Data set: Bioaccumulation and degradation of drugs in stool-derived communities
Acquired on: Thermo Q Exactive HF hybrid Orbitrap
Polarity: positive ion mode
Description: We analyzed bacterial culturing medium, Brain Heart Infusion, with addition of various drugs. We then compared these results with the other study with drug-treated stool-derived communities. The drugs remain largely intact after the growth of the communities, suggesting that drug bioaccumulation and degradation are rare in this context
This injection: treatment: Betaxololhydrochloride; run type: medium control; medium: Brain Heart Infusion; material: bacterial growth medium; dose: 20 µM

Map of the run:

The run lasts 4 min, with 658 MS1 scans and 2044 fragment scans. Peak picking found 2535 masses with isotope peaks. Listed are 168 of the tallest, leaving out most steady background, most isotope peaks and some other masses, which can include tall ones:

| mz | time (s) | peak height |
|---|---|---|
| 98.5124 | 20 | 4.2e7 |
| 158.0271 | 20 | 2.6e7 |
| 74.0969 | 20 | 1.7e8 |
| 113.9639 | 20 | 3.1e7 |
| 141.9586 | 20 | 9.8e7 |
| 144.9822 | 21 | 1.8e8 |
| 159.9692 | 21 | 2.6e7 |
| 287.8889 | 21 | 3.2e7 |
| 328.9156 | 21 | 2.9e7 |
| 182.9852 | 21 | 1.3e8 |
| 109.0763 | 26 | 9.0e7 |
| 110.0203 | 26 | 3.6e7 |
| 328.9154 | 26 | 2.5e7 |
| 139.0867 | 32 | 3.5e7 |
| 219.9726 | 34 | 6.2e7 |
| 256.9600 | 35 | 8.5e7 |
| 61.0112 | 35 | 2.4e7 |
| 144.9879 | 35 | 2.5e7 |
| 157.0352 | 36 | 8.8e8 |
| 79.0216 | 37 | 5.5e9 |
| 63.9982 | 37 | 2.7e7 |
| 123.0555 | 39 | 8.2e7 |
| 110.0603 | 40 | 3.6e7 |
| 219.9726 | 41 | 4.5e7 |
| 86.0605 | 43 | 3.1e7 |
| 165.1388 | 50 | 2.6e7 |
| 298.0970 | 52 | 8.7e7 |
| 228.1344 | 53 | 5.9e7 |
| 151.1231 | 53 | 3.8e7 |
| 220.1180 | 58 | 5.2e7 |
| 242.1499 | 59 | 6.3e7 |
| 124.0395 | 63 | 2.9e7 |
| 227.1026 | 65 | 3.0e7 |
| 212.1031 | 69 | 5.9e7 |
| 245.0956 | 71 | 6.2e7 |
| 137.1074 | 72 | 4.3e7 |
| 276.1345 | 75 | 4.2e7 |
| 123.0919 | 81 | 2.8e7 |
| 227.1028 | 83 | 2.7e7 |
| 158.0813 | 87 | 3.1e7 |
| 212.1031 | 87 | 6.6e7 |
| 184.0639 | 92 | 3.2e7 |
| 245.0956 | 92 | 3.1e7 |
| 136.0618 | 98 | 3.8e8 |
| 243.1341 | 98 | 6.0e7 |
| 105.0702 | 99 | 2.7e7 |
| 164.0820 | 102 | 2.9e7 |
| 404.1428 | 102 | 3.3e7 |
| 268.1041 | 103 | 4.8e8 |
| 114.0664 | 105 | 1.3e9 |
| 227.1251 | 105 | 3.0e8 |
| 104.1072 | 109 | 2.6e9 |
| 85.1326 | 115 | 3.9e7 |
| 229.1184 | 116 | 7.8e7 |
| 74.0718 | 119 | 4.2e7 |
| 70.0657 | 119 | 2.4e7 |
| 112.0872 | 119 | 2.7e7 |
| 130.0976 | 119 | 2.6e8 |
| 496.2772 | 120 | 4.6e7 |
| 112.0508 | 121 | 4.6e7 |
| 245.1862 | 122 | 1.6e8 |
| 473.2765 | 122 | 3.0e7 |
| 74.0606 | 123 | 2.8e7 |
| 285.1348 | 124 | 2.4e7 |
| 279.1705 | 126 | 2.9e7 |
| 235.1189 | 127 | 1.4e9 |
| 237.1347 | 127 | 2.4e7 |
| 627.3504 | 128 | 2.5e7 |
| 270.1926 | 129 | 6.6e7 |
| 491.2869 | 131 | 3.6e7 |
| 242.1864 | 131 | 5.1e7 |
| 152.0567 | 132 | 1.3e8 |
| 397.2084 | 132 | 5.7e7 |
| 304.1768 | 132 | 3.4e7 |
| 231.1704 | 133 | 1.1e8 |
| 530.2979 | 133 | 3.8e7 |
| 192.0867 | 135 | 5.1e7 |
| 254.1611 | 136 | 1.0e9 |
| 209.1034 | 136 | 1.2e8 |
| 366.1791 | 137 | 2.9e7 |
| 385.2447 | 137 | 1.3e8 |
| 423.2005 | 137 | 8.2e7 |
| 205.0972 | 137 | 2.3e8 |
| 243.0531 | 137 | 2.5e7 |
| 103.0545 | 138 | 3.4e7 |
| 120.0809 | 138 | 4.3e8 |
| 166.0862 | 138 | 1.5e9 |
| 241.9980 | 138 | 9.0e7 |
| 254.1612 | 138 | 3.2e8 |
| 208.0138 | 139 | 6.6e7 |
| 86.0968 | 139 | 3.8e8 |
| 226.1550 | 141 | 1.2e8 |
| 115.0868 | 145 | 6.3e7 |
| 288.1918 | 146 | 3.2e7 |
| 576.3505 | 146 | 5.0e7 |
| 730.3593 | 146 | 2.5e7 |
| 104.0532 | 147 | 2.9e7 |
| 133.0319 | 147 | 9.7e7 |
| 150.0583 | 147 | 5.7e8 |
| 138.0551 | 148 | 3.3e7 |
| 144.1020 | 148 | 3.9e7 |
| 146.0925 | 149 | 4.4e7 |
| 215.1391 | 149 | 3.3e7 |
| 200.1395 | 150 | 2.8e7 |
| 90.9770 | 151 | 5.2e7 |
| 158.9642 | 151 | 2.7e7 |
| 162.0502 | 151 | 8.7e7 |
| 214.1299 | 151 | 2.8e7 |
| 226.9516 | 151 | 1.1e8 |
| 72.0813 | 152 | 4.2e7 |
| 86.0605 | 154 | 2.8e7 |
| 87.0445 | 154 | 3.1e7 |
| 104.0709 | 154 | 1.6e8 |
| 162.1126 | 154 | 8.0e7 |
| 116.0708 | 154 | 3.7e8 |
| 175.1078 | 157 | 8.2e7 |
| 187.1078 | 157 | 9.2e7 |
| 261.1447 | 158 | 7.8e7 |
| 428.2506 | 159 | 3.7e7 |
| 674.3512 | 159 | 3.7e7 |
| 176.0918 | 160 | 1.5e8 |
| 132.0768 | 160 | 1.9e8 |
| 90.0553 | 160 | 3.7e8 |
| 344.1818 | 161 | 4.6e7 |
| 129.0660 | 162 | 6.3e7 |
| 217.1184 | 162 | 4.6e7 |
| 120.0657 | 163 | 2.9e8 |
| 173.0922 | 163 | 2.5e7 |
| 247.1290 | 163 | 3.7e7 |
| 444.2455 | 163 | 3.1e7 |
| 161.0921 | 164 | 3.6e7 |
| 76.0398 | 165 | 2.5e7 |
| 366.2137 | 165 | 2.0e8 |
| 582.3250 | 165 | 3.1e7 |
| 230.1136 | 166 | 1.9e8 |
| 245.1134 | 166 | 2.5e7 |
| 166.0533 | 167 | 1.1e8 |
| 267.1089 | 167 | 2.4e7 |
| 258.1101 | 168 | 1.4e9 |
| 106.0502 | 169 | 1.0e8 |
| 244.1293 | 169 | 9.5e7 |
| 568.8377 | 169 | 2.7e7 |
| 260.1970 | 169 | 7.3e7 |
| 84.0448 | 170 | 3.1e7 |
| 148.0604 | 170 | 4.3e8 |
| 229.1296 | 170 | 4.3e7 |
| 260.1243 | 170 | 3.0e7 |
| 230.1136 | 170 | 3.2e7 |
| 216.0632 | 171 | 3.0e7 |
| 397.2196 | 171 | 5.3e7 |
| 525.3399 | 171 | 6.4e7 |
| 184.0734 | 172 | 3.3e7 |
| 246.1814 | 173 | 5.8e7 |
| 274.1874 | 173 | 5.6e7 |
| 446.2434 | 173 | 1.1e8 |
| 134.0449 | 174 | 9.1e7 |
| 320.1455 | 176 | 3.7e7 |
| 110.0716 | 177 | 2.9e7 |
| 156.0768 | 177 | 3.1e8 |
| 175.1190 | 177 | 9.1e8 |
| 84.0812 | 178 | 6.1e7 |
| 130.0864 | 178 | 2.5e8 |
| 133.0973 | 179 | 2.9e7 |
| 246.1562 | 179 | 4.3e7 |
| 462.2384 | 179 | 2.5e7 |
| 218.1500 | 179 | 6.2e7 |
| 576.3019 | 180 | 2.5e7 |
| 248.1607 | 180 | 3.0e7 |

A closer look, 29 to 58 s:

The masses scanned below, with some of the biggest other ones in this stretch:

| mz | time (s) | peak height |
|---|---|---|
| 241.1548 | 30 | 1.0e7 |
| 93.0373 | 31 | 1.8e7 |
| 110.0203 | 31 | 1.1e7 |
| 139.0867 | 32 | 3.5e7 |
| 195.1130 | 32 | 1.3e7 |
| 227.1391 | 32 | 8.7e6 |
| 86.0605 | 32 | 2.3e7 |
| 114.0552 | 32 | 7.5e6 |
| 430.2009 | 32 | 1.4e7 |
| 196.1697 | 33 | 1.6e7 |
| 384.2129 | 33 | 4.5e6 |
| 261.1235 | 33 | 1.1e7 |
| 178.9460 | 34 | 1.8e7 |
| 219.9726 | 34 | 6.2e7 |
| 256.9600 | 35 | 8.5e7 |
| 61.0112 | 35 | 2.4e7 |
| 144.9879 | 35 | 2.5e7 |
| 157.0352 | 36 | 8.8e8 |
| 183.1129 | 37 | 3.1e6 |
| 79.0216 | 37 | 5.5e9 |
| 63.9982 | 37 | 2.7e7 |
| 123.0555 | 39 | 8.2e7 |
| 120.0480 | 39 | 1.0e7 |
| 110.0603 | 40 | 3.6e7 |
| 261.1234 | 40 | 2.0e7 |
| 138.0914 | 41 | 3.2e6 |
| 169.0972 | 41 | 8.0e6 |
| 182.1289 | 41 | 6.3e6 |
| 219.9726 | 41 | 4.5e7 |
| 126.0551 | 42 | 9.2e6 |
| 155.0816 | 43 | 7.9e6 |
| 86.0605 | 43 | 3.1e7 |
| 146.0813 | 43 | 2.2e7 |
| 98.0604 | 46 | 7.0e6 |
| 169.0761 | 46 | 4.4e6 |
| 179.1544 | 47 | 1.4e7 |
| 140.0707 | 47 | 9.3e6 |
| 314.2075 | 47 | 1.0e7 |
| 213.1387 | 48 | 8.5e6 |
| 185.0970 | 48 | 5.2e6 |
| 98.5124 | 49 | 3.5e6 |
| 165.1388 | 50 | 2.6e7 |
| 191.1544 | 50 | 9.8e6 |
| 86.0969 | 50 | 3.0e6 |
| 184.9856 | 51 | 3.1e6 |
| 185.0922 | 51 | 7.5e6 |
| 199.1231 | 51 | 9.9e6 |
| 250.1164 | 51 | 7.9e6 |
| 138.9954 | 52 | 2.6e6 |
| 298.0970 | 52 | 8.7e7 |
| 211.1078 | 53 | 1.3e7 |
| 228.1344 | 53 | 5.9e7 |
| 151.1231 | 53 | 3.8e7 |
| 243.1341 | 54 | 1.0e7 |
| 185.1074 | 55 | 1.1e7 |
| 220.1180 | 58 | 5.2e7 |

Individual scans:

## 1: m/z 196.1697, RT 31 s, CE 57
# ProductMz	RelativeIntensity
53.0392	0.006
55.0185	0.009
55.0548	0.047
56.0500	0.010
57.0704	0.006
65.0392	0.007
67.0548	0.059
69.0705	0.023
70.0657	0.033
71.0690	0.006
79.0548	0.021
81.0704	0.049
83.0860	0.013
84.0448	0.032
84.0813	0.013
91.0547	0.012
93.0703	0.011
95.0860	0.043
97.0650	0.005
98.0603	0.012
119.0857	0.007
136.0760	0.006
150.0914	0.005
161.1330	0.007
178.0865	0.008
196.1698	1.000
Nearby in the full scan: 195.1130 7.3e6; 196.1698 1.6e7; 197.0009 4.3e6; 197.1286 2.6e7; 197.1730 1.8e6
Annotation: Ion C12H22NO+, likely [M+H]+ of C12H21NO; structure open.
Ranked candidates for C12H21NO [M+H]+:
0.16 5-[(E)-oct-1-enyl]pyrrolidin-2-one, CCCCCCC=CC1CCC(=O)N1
0.84 other
Peak assignments:
196.1698: C12H22NO+ precursor
161.1330: C12H17+ (loss of H2O + NH3)
119.0857: C9H11+
98.0603: C5H8NO+ (loss of C7H14)
97.0650: C6H9O+ (loss of C6H13N)
95.0860: C7H11+ (loss of C5H11NO)
93.0703: C7H9+ (loss of C5H13NO)
91.0547: C7H7+
84.0813: C5H10N+ (loss of C7H12O)
84.0448: C4H6NO+ (loss of C8H16)
83.0860: C6H11+ (loss of C6H11NO)
81.0704: C6H9+ (loss of C6H13NO)
79.0548: C6H7+ (loss of C6H15NO)
70.0657: C4H8N+ (loss of C8H14O)
69.0705: C5H9+ (loss of C7H13NO)
67.0548: C5H7+ (loss of C7H15NO)
65.0392: C5H5+ (loss of C7H17NO)
57.0704: C4H9+ (loss of C8H13NO)
56.0500: C3H6N+ (loss of C9H16O)
55.0548: C4H7+ (loss of C8H15NO)
55.0185: C3H3O+ (loss of C9H19N)
53.0392: C4H5+ (loss of C8H17NO)

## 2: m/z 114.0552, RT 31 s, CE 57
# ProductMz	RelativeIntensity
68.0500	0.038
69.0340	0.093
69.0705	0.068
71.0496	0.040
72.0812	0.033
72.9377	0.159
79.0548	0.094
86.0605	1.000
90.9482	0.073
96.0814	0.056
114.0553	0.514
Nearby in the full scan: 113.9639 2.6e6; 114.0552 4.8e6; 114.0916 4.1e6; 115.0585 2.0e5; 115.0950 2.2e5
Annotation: Composition C5H8NO2+; not identified further.
Ranked candidates:
0.08 Glutarimide, O=C1CCCC(=O)N1 as [M+H]+
0.04 glutaramic acid, NC(=O)CCCC(=O)O as [M+H-H2O]+
0.03 5-aminolevulinic acid, NCC(=O)CCC(=O)O as [M+H-H2O]+
0.85 other
Peak assignments:
114.0553: C5H8NO2+ precursor
86.0605: C4H8NO+ (loss of CO)
71.0496: C4H7O+ (loss of HNCO)
69.0340: C4H5O+ (loss of CH3NO)

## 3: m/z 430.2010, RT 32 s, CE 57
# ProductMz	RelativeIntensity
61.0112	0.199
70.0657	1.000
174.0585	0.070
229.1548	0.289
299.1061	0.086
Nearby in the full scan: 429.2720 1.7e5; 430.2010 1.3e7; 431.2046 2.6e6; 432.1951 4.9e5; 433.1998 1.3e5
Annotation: Ion C19H32N3O6S+, likely [M+H]+ of C19H31N3O6S; structure open.
Peak assignments:
299.1061: C13H19N2O4S+ (loss of C6H13NO2)
229.1548: C11H21N2O3+
174.0585: C7H12NO2S+
70.0657: C4H8N+
61.0112: C2H5S+

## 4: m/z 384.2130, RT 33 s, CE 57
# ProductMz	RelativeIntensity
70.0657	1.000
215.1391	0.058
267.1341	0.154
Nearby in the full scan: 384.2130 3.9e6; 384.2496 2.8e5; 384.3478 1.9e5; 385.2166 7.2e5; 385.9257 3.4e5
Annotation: Ion C18H30N3O6+, likely [M+H]+ of C18H29N3O6; structure open.
Peak assignments:
267.1341: C13H19N2O4+ (loss of C5H11NO2)
215.1391: C10H19N2O3+ (loss of C8H11NO3)
70.0657: C4H8N+

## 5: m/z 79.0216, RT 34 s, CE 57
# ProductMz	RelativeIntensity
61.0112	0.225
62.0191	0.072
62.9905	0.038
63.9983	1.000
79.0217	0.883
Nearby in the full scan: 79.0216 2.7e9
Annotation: C2H6OS, seen as [M+H]+; assigned to Dimethyl sulfoxide, C[S+](C)[O-].
Ranked candidates for C2H6OS [M+H]+:
0.90 Dimethyl sulfoxide, C[S+](C)[O-]
0.10 other
Peak assignments:
79.0217: C2H7OS+ precursor
61.0112: C2H5S+ (loss of H2O)

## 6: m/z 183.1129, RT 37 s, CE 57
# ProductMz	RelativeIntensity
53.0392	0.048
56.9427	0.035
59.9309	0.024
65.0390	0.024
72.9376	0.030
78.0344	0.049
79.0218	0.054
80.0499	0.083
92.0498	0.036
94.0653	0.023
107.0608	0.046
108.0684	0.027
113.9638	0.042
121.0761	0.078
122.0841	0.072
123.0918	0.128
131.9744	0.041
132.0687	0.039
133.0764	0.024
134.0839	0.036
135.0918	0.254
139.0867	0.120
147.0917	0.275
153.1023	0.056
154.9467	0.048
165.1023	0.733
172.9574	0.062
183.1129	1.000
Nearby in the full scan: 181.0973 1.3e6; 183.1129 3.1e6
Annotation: Ion C9H15N2O2+, likely [M+H]+ of C9H14N2O2; structure open. Likely class: Diazines.
Peak assignments:
183.1129: C9H15N2O2+ precursor
165.1023: C9H13N2O+ (loss of H2O)
153.1023: C8H13N2O+ (loss of CH2O)
147.0917: C9H11N2+ (loss of 2 H2O)
139.0867: C7H11N2O+ (loss of C2H4O)
135.0918: C8H11N2+ (loss of CH4O2)
123.0918: C7H11N2+ (loss of C2H4O2)
121.0761: C7H9N2+ (loss of C2H6O2)
107.0608: C6H7N2+ (loss of C3H8O2)
92.0498: C6H6N+ (loss of C3H9NO2)
80.0499: C5H6N+ (loss of C4H9NO2)
78.0344: C5H4N+ (loss of C4H11NO2)
53.0392: C4H5+ (loss of C5H10N2O2)

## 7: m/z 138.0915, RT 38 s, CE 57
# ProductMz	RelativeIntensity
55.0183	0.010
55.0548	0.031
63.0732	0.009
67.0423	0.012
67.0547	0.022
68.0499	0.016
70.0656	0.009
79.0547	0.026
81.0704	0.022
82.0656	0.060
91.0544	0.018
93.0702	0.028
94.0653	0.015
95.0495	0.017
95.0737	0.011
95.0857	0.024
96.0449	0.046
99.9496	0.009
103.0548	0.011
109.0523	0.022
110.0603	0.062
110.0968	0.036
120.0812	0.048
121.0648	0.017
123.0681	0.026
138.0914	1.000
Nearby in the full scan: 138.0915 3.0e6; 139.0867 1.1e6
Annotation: Composition C8H12NO+; not identified further.
Peak assignments:
138.0914: C8H12NO+ precursor
123.0681: C7H9NO+•
121.0648: C8H9O+ (loss of NH3)
120.0812: C8H10N+ (loss of H2O)
110.0968: C7H12N+ (loss of CO)
110.0603: C6H8NO+ (loss of C2H4)
109.0523: C6H7NO+•
103.0548: C8H7+ (loss of H2O + NH3)
96.0449: C5H6NO+ (loss of C3H6)
95.0857: C7H11+ (loss of HNCO)
95.0495: C6H7O+ (loss of C2H5N)
94.0653: C6H8N+ (loss of C2H4O)
93.0702: C7H9+ (loss of CH3NO)
91.0544: C7H7+ (loss of CH5NO)
82.0656: C5H8N+ (loss of C3H4O)
81.0704: C6H9+ (loss of C2H3NO)
79.0547: C6H7+ (loss of C2H5NO)
70.0656: C4H8N+ (loss of C4H4O)
68.0499: C4H6N+ (loss of C4H6O)
67.0547: C5H7+ (loss of C3H5NO)
55.0548: C4H7+ (loss of C4H5NO)
55.0183: C3H3O+ (loss of C5H9N)

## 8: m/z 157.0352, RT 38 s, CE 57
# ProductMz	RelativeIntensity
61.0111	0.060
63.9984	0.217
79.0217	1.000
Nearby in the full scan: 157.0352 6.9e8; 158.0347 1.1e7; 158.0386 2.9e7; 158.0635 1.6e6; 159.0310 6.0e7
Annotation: Elutes with scan 5, and the two masses fit one molecule, C2H6OS, as [M+H]+ there and [2M+H]+ here. The ion is then C4H13O2S2+.
Peak assignments:
79.0217: C2H7OS+ (loss of C2H6OS)
61.0111: C2H5S+

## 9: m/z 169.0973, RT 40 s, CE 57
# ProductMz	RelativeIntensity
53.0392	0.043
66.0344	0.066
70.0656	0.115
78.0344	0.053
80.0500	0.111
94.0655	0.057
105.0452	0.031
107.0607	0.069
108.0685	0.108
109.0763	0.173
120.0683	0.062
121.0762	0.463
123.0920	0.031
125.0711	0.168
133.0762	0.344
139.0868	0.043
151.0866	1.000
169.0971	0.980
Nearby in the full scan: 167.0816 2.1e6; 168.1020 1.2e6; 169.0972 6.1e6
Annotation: Ion C8H13N2O2+, likely [M+H]+ of C8H12N2O2; structure open. Likely class: Diazines.
Ranked candidates for C8H12N2O2 [M+H]+:
0.24 2-[5-(2-hydroxyethyl)pyrazin-2-yl]ethanol, OCCc1cnc(CCO)cn1
0.15 2-[6-(2-hydroxyethyl)pyrazin-2-yl]ethanol, OCCc1cncc(CCO)n1
0.04 2-[3-(2-hydroxyethyl)pyrazin-2-yl]ethanol, OCCc1nccnc1CCO
0.57 other
Peak assignments:
169.0971: C8H13N2O2+ precursor
151.0866: C8H11N2O+ (loss of H2O)
139.0868: C7H11N2O+ (loss of CH2O)
133.0762: C8H9N2+ (loss of 2 H2O)
125.0711: C6H9N2O+ (loss of C2H4O)
121.0762: C7H9N2+ (loss of CH4O2)
109.0763: C6H9N2+ (loss of C2H4O2)
108.0685: C6H8N2+•
107.0607: C6H7N2+ (loss of C2H6O2)
94.0655: C6H8N+ (loss of C2H5NO2)
80.0500: C5H6N+ (loss of C3H7NO2)
78.0344: C5H4N+ (loss of C3H9NO2)
70.0656: C4H8N+ (loss of C4H5NO2)
66.0344: C4H4N+ (loss of C4H9NO2)
53.0392: C4H5+ (loss of C4H8N2O2)

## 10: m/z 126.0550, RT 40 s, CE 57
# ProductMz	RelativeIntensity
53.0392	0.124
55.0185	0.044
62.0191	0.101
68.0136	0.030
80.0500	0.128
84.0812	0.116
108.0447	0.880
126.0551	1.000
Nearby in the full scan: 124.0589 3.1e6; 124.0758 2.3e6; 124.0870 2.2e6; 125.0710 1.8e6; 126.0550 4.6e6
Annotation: Ion C6H8NO2+, likely [M+H]+ of C6H7NO2; structure open.
Peak assignments:
126.0551: C6H8NO2+ precursor
108.0447: C6H6NO+ (loss of H2O)
80.0500: C5H6N+ (loss of CH2O2)
55.0185: C3H3O+ (loss of C3H5NO)
53.0392: C4H5+ (loss of C2H3NO2)

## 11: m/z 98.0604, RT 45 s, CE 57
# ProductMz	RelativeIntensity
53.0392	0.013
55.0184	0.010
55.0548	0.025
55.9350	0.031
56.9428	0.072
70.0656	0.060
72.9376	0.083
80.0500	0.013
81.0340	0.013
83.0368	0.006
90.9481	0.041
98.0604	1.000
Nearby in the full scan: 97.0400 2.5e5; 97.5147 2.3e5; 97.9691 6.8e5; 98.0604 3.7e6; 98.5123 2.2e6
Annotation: Composition C5H8NO+; not identified further. Possibly formed in the source.

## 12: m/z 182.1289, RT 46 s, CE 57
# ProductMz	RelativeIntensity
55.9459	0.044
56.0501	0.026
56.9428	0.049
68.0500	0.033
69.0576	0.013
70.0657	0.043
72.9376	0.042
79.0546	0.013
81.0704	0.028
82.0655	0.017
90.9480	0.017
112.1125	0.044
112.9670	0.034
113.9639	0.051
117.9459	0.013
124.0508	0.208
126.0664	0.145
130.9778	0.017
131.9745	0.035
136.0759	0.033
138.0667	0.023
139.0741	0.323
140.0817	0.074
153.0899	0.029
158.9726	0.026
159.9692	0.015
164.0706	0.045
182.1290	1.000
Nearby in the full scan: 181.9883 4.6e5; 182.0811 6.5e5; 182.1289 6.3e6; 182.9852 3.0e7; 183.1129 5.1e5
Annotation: Ion C9H16N3O+, likely [M+H]+ of C9H15N3O; structure open.
Peak assignments:
182.1290: C9H16N3O+ precursor
140.0817: C6H10N3O+ (loss of C3H6)
139.0741: C6H9N3O+•
138.0667: C6H8N3O+ (loss of C3H8)
136.0759: C8H10NO+ (loss of CH6N2)
126.0664: C5H8N3O+ (loss of C4H8)
124.0508: C5H6N3O+ (loss of C4H10)
112.1125: C7H14N+ (loss of C2H2N2O)
82.0655: C5H8N+ (loss of C4H8N2O)
81.0704: C6H9+ (loss of C3H7N3O)
79.0546: C6H7+ (loss of C3H9N3O)
70.0657: C4H8N+ (loss of C5H8N2O)
68.0500: C4H6N+ (loss of C5H10N2O)
56.0501: C3H6N+ (loss of C6H10N2O)

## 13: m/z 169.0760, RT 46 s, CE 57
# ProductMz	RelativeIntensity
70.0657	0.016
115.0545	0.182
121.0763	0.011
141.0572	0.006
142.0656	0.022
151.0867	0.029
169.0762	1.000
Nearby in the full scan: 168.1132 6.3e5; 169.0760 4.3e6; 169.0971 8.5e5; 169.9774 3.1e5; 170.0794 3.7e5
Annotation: Tentatively Norharman, c1ccc2c(c1)[nH]c1cnccc12 or a related isomer (C11H8N2, [M+H]+). Likely class: Indoles and derivatives.
Ranked candidates for C11H8N2 [M+H]+:
0.38 Norharman, c1ccc2c(c1)[nH]c1cnccc12
0.04 5-Carboline, c1ccc2c(c1)[nH]c1ccncc12
0.58 other
Peak assignments:
169.0762: C11H9N2+ precursor
142.0656: C10H8N+ (loss of HCN)
115.0545: C9H7+ (loss of C2H2N2)

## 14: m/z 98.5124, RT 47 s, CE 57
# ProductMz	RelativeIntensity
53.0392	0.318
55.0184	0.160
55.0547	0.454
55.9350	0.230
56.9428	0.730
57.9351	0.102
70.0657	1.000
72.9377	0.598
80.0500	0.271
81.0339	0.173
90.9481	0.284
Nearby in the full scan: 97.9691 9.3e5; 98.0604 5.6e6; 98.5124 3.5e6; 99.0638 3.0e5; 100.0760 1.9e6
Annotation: Not annotated. The spectrum may be mixed.

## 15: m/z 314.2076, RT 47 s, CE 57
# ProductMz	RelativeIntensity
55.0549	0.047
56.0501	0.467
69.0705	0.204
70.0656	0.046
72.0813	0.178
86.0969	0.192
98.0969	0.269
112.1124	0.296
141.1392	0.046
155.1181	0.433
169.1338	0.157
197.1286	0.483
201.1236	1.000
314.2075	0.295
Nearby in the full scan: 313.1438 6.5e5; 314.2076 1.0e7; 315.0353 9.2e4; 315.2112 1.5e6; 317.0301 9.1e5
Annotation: Ion C15H28N3O4+, likely [M+H]+ of C15H27N3O4; structure open. Likely class: Carboxylic acids and derivatives.
Peak assignments:
314.2075: C15H28N3O4+ precursor
201.1236: C9H17N2O3+ (loss of C6H11NO)
197.1286: C10H17N2O2+ (loss of C5H11NO2)
169.1338: C9H17N2O+ (loss of C6H11NO3)
155.1181: C8H15N2O+ (loss of C7H13NO3)
141.1392: C8H17N2+ (loss of C7H11NO4)
112.1124: C7H14N+
98.0969: C6H12N+
86.0969: C5H12N+
72.0813: C4H10N+
70.0656: C4H8N+
69.0705: C5H9+
56.0501: C3H6N+
55.0549: C4H7+

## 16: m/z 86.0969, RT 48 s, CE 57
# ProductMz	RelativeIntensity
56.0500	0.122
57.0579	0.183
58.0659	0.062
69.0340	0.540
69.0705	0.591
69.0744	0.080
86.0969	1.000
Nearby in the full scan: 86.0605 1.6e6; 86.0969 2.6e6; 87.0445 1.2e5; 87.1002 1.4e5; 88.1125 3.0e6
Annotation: Neutral losses: NH3 to 69.0705, C2H4 to 58.0659. By mass alone: 69.0705 C5H9+, 56.0500 C3H6N+.

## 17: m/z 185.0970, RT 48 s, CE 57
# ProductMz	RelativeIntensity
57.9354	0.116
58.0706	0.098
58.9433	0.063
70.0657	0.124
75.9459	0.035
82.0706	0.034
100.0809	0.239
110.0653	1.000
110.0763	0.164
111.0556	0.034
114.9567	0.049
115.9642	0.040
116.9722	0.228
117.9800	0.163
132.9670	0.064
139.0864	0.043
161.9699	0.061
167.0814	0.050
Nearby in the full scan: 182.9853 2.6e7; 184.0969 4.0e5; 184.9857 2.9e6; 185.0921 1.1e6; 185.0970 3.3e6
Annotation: Neutral losses: C2H5NO2 to 110.0653. The spectrum may be mixed.

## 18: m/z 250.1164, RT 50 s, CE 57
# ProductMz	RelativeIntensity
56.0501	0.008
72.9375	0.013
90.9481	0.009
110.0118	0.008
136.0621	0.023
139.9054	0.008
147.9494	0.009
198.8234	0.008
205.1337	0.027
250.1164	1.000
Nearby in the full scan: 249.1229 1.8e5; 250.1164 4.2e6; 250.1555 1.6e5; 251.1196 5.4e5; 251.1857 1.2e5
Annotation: Composition C10H17N3NaO3+; not identified further. This ion alone may not settle the call.

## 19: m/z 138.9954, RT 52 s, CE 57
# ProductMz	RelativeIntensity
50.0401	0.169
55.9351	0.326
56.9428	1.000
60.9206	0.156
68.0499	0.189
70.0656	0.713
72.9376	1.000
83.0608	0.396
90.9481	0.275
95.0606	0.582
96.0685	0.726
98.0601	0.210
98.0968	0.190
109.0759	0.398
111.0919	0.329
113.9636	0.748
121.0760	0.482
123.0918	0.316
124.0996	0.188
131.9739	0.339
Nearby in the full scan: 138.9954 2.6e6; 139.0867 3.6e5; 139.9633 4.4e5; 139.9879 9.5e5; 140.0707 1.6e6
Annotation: Likely inorganic or metal-containing ion.

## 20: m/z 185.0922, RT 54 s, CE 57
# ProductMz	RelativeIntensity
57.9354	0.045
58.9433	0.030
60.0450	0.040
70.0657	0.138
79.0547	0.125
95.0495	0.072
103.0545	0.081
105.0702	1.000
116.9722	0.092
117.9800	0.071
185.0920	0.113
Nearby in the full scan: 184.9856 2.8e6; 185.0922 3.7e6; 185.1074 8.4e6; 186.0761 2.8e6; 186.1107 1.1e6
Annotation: Composition C8H13N2O3+; not identified further. The spectrum may be mixed.

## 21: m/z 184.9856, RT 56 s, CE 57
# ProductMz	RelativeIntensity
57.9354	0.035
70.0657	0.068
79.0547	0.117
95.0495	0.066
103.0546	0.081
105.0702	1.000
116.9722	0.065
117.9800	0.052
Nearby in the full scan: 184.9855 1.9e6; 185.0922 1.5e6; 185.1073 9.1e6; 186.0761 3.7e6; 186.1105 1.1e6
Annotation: Likely inorganic or metal-containing ion. This scan alone may not settle the call. The spectrum may be mixed.

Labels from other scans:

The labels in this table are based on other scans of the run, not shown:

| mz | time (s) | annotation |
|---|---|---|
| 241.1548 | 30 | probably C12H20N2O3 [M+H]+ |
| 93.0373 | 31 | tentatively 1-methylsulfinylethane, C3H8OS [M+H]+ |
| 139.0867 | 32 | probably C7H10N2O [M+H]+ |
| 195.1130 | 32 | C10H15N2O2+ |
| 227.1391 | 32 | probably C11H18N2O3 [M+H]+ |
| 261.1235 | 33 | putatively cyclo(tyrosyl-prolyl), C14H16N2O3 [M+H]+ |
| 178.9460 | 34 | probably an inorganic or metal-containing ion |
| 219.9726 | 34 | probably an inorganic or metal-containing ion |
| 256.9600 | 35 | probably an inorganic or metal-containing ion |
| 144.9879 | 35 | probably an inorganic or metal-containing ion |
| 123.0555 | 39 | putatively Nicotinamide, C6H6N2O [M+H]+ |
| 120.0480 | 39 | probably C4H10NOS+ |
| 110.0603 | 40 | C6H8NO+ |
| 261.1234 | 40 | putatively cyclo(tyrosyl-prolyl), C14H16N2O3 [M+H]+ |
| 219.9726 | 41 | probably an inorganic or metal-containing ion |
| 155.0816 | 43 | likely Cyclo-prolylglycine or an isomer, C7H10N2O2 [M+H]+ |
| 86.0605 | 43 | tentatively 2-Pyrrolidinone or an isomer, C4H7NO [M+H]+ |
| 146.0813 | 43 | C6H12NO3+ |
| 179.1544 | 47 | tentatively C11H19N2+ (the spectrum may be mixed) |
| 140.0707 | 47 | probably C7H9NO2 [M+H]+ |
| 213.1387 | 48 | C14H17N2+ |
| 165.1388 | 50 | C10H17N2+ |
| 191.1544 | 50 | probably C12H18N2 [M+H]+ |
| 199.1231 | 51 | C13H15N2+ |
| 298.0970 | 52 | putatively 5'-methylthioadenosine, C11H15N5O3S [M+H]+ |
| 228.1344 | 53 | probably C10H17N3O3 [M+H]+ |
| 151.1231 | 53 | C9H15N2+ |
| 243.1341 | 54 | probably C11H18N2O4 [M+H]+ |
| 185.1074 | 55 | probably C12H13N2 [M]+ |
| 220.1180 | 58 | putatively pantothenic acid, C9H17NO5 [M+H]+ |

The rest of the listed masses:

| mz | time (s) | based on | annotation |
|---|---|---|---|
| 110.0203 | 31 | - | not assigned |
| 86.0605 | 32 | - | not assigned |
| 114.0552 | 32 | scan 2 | C5H8NO2+ |
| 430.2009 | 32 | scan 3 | probably C19H31N3O6S [M+H]+ |
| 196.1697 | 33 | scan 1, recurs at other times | probably C12H21NO [M+H]+ (perhaps background, or a peak's tail) |
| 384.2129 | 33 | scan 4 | probably C18H29N3O6 [M+H]+ |
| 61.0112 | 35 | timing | probably [M+H-H2O]+ of the molecule that gives 79.0216 (Dimethyl sulfoxide), usually a lab contaminant |
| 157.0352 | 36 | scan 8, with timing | probably [2M+H]+ of the molecule that gives 79.0216 (Dimethyl sulfoxide), usually a lab contaminant |
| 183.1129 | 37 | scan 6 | probably C9H14N2O2 [M+H]+ |
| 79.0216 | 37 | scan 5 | Dimethyl sulfoxide, C2H6OS [M+H]+, usually a lab contaminant |
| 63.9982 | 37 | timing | probably an in-source fragment of the molecule that gives 79.0216 (Dimethyl sulfoxide), usually a lab contaminant |
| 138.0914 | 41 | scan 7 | C8H12NO+ |
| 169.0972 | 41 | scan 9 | probably C8H12N2O2 [M+H]+ |
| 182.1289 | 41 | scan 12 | probably C9H15N3O [M+H]+ |
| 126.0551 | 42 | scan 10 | probably C6H7NO2 [M+H]+ |
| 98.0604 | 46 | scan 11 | probably C5H8NO+ |
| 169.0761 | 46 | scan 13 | tentatively Norharman or an isomer, C11H8N2 [M+H]+ |
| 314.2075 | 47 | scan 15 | probably C15H27N3O4 [M+H]+ |
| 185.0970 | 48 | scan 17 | not assigned |
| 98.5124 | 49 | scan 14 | not assigned |
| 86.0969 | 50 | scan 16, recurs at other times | not assigned (perhaps background, or a peak's tail) |
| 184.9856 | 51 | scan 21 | probably an inorganic or metal-containing ion |
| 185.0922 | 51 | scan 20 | probably C8H13N2O3+ (the spectrum may be mixed) |
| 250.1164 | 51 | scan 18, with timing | probably [M+Na]+ of the molecule that gives 228.1344 (C10H17N3O3) |
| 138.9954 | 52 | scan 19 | probably an inorganic or metal-containing ion |
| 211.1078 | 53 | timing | probably [M+H-NH3]+ of the molecule that gives 228.1344 (C10H17N3O3) |

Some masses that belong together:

- At 37 s, 4 masses probably come from one molecule, Dimethyl sulfoxide (C2H6OS), usually a lab contaminant: 79.0216 [M+H]+, 61.0112 [M+H-H2O]+, 157.0352 [2M+H]+ and 63.9982 fragment.
- At 53 s, 3 masses probably come from one molecule, C10H17N3O3: 228.1344 [M+H]+, 250.1164 [M+Na]+ and 211.1078 [M+H-NH3]+.